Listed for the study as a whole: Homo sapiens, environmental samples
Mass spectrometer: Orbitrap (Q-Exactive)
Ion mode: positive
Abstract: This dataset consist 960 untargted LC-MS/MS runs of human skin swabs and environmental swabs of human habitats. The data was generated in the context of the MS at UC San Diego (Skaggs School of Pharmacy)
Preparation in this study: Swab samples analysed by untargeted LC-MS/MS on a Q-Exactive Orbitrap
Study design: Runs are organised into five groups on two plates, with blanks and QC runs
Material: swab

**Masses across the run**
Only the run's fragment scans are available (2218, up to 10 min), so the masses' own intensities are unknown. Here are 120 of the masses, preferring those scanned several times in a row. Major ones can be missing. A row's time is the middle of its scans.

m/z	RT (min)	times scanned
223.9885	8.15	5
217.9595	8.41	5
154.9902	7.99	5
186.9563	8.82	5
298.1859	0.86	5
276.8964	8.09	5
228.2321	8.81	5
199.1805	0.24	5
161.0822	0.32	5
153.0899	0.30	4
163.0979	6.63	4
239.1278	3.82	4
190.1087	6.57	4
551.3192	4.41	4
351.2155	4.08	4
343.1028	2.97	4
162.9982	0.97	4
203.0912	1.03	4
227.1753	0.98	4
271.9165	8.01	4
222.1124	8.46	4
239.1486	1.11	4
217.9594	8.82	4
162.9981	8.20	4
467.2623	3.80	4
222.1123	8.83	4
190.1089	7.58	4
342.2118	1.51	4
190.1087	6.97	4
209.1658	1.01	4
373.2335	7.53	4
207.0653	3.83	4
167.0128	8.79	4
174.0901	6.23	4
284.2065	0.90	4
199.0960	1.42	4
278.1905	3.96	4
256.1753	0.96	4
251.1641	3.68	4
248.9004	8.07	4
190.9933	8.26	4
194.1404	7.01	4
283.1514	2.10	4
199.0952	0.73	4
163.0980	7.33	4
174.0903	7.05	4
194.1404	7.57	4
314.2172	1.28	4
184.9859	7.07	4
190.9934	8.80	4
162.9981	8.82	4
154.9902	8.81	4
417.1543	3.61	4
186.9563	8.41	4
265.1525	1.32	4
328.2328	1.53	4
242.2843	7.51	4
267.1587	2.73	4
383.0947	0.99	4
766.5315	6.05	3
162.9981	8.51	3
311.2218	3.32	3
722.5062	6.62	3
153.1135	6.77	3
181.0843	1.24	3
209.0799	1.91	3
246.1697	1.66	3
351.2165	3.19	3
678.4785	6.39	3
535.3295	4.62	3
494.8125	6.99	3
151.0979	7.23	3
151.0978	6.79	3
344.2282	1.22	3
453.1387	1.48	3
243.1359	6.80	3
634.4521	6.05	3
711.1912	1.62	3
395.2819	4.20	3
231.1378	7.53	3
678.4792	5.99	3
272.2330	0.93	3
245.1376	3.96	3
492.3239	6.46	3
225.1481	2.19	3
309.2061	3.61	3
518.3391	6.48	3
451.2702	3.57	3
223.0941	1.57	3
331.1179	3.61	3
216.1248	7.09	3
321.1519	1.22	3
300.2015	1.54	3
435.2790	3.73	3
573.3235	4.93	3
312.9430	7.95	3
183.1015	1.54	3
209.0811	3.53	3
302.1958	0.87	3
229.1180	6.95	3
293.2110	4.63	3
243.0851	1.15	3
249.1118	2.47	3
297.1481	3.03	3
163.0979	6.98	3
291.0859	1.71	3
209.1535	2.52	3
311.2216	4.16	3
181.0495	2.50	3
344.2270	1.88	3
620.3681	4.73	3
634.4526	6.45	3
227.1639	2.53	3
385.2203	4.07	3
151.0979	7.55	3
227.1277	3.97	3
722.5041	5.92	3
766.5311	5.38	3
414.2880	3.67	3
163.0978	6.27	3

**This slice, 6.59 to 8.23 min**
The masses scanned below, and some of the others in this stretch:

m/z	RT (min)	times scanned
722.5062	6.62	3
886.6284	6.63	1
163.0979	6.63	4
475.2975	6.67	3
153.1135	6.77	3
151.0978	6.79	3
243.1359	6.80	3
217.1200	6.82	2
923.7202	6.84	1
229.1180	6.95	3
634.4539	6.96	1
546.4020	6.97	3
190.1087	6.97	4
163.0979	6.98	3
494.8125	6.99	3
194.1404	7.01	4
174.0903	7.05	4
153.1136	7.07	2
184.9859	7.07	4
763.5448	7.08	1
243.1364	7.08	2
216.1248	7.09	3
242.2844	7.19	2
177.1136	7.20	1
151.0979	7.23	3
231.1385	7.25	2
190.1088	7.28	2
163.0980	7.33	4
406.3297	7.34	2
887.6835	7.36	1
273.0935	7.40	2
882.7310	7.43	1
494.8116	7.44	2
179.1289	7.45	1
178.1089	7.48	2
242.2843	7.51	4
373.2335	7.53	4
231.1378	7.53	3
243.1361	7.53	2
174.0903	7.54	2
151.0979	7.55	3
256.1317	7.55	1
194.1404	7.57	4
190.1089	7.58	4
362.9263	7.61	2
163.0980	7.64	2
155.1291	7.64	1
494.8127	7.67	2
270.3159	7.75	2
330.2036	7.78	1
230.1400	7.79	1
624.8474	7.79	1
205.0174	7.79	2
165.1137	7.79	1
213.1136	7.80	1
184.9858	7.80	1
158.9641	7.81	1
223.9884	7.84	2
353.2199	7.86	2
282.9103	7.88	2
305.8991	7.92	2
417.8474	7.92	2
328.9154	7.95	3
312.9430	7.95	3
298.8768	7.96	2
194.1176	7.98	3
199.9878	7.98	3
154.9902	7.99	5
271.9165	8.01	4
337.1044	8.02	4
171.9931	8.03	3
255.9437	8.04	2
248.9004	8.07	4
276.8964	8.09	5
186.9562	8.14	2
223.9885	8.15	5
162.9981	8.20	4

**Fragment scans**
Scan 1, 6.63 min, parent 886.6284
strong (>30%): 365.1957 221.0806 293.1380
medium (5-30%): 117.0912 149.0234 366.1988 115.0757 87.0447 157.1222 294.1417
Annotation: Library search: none. No confident formula. Low-mass fragments fit 117.0912 C6H13O2+, 115.0757 C6H11O2+, 87.0447 C4H7O2+.

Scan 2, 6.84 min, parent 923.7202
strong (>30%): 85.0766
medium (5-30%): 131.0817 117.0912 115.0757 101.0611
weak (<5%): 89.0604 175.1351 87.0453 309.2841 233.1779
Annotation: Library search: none. No confident formula. Low-mass fragments fit 131.0817 C5H11N2O2+, 117.0912 C6H13O2+, 115.0757 C6H11O2+, 85.0766 C4H9N2+.

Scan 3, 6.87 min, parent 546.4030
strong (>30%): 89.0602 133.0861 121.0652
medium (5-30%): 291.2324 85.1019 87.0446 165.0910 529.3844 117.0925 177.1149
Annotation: Likely formula C29H52O8 ([M+NH4]+, ion C29H56NO8+).
Structure candidates for C29H52O8 [M+NH4]+, most likely first:
- CCCCCCCCCc1ccc(OCCOCCOCCOCCOCCOCCOCCO)cc1, p=0.49
- CCCCCCC(C)(C)c1ccc(OCCOCCOCCOCCOCCOCCOCCO)cc1, p=0.07
- CCCCCCCCCc1ccccc1OCCOCCOCCOCCOCCOCCOCCO, p=0.06
- something else, p=0.38
Annotated peaks:
- 85.1019 C6H13+
- 87.0446 C4H7O2+
- 121.0652 C8H9O+
- 165.0910 C10H13O2+
- 291.2324 C19H31O2+

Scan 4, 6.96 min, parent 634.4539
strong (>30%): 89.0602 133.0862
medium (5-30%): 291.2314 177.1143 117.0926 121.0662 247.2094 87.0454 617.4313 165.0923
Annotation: Ion formula C33H64NO10+; adduct and structure open. This scan alone may not settle the call.
Annotated peaks:
- 89.0602 C4H9O2+
- 177.1143 C11H15NO+•
- 291.2314 C19H31O2+

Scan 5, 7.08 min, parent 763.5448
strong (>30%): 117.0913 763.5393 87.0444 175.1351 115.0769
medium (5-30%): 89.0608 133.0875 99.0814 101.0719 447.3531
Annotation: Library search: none. No confident formula. Low-mass fragments fit 117.0913 C6H13O2+, 101.0719 C4H9N2O+, 99.0814 C6H11O+, 87.0444 C4H7O2+.

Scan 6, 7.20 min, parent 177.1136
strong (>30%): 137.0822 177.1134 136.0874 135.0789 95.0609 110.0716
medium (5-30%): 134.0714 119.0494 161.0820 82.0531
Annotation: Ion formula C9H13N4+; adduct and structure open. This scan alone may not settle the call.
Annotated peaks:
- 95.0609 C5H7N2+ (loss of C4H6N2)
- 110.0716 C5H8N3+ (loss of C4H5N)
- 134.0714 C7H8N3+ (loss of C2H5N)
- 136.0874 C7H10N3+ (loss of C2H3N)
- 137.0822 C6H9N4+ (loss of C3H4)
- 161.0820 C8H9N4+ (loss of CH4)
- 177.1134 C9H13N4+ (precursor)

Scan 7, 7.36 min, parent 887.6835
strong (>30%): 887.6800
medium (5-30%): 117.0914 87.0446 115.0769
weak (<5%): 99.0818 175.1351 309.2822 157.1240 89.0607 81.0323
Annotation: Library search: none. No confident formula. Low-mass fragments fit 117.0914 C6H13O2+, 89.0607 C4H9O2+, 87.0446 C4H7O2+.

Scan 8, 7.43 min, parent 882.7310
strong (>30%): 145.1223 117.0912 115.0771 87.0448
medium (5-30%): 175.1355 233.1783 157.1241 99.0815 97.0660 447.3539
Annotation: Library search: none. No confident formula. Low-mass fragments fit 117.0912 C6H13O2+, 87.0448 C4H7O2+.

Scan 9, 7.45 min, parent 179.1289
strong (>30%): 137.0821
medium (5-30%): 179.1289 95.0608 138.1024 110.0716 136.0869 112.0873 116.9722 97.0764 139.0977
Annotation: Ion formula C9H15N4+; adduct and structure open.
Annotated peaks:
- 95.0608 C5H7N2+ (loss of C4H8N2)
- 97.0764 C5H9N2+ (loss of C4H6N2)
- 110.0716 C5H8N3+ (loss of C4H7N)
- 112.0873 C5H10N3+ (loss of C4H5N)
- 136.0869 C7H10N3+ (loss of C2H5N)
- 137.0821 C6H9N4+ (loss of C3H6)
- 138.1024 C7H12N3+ (loss of C2H3N)
- 139.0977 C6H11N4+ (loss of C3H4)
- 179.1289 C9H15N4+ (precursor)

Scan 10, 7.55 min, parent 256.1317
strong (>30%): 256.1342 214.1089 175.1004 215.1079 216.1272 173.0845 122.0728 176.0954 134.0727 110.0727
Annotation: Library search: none. No confident formula.

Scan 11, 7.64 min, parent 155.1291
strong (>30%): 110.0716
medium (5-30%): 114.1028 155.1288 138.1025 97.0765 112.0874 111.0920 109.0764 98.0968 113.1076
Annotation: Likely formula C7H14N4 ([M+H]+, ion C7H15N4+).
Annotated peaks:
- 97.0765 C5H9N2+ (loss of C2H6N2)
- 98.0968 C6H12N+ (loss of CH3N3)
- 109.0764 C6H9N2+ (loss of CH6N2)
- 110.0716 C5H8N3+ (loss of C2H7N)
- 111.0920 C6H11N2+ (loss of CH4N2)
- 112.0874 C5H10N3+ (loss of C2H5N)
- 113.1076 C6H13N2+ (loss of CH2N2)
- 114.1028 C5H12N3+ (loss of C2H3N)
- 138.1025 C7H12N3+ (loss of NH3)
- 155.1288 C7H15N4+ (precursor)

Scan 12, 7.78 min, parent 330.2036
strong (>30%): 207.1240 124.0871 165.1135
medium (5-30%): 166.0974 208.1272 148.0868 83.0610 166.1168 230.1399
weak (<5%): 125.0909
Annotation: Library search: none. No confident formula. Low-mass fragments fit 166.0974 C8H12N3O+, 124.0871 C6H10N3+, 83.0610 C4H7N2+.

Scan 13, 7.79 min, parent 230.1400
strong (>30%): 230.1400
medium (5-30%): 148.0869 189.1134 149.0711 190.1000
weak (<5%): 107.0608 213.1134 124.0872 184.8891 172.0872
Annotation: Ion formula C12H16N5+; adduct and structure open.
Annotated peaks:
- 107.0608 C6H7N2+ (loss of C6H9N3)
- 124.0872 C6H10N3+ (loss of C6H6N2)
- 148.0869 C8H10N3+ (loss of C4H6N2)
- 172.0872 C10H10N3+ (loss of C2H6N2)
- 189.1134 C10H13N4+ (loss of C2H3N)
- 213.1134 C12H13N4+ (loss of NH3)
- 230.1400 C12H16N5+ (precursor)

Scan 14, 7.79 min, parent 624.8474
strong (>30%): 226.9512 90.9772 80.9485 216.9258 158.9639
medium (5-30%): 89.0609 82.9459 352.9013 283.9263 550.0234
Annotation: Reads as inorganic or metal-containing ion.

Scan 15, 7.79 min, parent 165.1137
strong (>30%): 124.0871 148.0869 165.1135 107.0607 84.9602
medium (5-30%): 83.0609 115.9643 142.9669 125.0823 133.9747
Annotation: Ion formula C8H13N4+; adduct and structure open. This scan alone may not settle the call.
Annotated peaks:
- 83.0609 C4H7N2+ (loss of C4H6N2)
- 107.0607 C6H7N2+ (loss of C2H6N2)
- 124.0871 C6H10N3+ (loss of C2H3N)
- 125.0823 C5H9N4+ (loss of C3H4)
- 148.0869 C8H10N3+ (loss of NH3)
- 165.1135 C8H13N4+ (precursor)

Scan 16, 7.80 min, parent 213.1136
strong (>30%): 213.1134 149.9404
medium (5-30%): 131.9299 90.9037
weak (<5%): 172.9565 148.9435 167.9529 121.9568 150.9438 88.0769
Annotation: Reads as inorganic or metal-containing ion.

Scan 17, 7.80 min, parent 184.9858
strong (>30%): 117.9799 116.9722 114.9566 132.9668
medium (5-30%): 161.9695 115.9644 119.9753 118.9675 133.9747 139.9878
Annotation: Reads as inorganic or metal-containing ion.

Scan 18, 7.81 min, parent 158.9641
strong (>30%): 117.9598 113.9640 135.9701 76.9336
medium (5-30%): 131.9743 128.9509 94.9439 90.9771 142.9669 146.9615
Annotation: Reads as salt cluster ion.

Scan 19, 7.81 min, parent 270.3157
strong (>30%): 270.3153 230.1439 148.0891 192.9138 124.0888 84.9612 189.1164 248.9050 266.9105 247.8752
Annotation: Ion formula probably C18H40N+. This scan alone may not settle the call. Much of the strong signal is not assigned to this ion.

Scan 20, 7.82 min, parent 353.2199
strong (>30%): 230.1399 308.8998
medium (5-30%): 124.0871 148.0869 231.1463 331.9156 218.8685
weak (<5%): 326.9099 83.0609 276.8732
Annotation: Likely magnesium adduct ion: MgC13H35N3O4S+.

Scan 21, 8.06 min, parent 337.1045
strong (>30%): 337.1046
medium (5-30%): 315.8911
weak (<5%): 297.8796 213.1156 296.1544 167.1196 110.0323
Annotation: Ion formula C18H18NaO5+; adduct and structure open. Another ion of the same compound would help confirm this.

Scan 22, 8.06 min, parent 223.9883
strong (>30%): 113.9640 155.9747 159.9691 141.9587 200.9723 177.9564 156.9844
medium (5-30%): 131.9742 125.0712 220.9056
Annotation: Reads as inorganic or metal-containing ion.

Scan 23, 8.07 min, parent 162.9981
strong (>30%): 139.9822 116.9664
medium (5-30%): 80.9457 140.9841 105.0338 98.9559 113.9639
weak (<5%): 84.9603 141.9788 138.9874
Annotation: Reads as inorganic or metal-containing ion.

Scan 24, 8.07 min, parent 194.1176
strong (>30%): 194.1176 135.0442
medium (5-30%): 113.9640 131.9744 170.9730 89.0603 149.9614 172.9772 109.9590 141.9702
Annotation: Ion formula probably C11H16NO2+.

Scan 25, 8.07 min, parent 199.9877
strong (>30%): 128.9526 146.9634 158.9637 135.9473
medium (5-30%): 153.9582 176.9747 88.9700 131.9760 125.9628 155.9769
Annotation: Reads as inorganic or metal-containing ion.

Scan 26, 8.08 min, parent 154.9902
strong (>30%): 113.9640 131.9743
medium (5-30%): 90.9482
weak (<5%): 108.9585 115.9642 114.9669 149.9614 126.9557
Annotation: Reads as inorganic or metal-containing ion.

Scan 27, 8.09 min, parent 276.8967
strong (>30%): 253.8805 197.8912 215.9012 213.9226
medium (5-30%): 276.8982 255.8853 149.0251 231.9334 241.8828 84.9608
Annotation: Reads as inorganic or metal-containing ion.

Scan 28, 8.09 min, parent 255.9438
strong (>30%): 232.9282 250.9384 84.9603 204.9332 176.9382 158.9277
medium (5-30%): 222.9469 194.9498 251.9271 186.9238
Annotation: Reads as inorganic or metal-containing ion.

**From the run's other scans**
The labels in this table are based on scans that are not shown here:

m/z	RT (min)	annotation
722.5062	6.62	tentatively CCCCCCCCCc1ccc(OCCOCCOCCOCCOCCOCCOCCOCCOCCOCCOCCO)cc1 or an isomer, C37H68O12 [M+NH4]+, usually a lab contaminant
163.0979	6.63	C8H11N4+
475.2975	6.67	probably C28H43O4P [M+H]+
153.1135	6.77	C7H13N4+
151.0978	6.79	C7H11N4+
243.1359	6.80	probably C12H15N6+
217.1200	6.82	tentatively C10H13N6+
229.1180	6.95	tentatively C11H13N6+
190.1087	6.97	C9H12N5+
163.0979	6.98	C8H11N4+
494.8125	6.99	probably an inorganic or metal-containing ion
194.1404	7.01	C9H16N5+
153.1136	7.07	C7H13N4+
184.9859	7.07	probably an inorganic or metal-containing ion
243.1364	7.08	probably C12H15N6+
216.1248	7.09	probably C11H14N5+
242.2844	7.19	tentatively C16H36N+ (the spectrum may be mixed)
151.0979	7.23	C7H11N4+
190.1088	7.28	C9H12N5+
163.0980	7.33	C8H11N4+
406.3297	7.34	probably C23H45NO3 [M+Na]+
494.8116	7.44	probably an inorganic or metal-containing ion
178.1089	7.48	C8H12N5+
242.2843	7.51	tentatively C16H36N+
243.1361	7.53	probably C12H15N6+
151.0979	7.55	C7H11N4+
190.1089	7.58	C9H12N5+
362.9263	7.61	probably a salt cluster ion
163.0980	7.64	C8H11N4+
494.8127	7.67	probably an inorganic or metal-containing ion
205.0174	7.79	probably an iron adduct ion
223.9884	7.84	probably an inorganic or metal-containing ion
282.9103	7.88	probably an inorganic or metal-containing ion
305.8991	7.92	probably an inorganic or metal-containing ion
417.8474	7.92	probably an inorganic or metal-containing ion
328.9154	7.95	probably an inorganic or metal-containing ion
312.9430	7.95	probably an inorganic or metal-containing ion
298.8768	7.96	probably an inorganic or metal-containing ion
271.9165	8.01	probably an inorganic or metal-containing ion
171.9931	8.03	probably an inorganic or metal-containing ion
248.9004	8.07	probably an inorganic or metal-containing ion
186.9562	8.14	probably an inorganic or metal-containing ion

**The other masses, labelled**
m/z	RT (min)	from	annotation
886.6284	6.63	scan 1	unlabelled
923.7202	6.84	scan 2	unlabelled
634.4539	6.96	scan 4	probably C33H64NO10+
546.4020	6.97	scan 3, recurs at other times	probably C29H52O8 [M+NH4]+ (perhaps background, or a peak's tail)
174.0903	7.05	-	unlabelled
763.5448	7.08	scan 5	unlabelled
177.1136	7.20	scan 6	probably C9H13N4+
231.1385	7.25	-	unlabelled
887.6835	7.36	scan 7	unlabelled
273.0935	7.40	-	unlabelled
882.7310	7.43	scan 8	unlabelled
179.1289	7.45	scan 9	C9H15N4+
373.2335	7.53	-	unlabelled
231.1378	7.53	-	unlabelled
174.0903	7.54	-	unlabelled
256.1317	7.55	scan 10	unlabelled
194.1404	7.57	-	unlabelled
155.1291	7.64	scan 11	probably C7H14N4 [M+H]+
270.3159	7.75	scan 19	tentatively C18H40N+ (the spectrum may be mixed)
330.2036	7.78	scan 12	unlabelled
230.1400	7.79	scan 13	C12H16N5+
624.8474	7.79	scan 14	probably an inorganic or metal-containing ion
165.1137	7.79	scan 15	probably C8H13N4+
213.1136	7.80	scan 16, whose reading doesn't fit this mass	unlabelled
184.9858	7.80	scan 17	probably an inorganic or metal-containing ion
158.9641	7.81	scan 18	probably a salt cluster ion
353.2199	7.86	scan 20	probably a magnesium adduct ion
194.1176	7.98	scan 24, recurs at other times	tentatively C11H16NO2+ (perhaps background, or a peak's tail)
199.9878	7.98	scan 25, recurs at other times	probably an inorganic or metal-containing ion (perhaps background, or a peak's tail)
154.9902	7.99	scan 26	probably an inorganic or metal-containing ion
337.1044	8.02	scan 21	probably C18H18NaO5+
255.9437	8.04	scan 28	probably an inorganic or metal-containing ion
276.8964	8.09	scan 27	probably an inorganic or metal-containing ion
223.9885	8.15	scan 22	probably an inorganic or metal-containing ion
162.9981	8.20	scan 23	probably an inorganic or metal-containing ion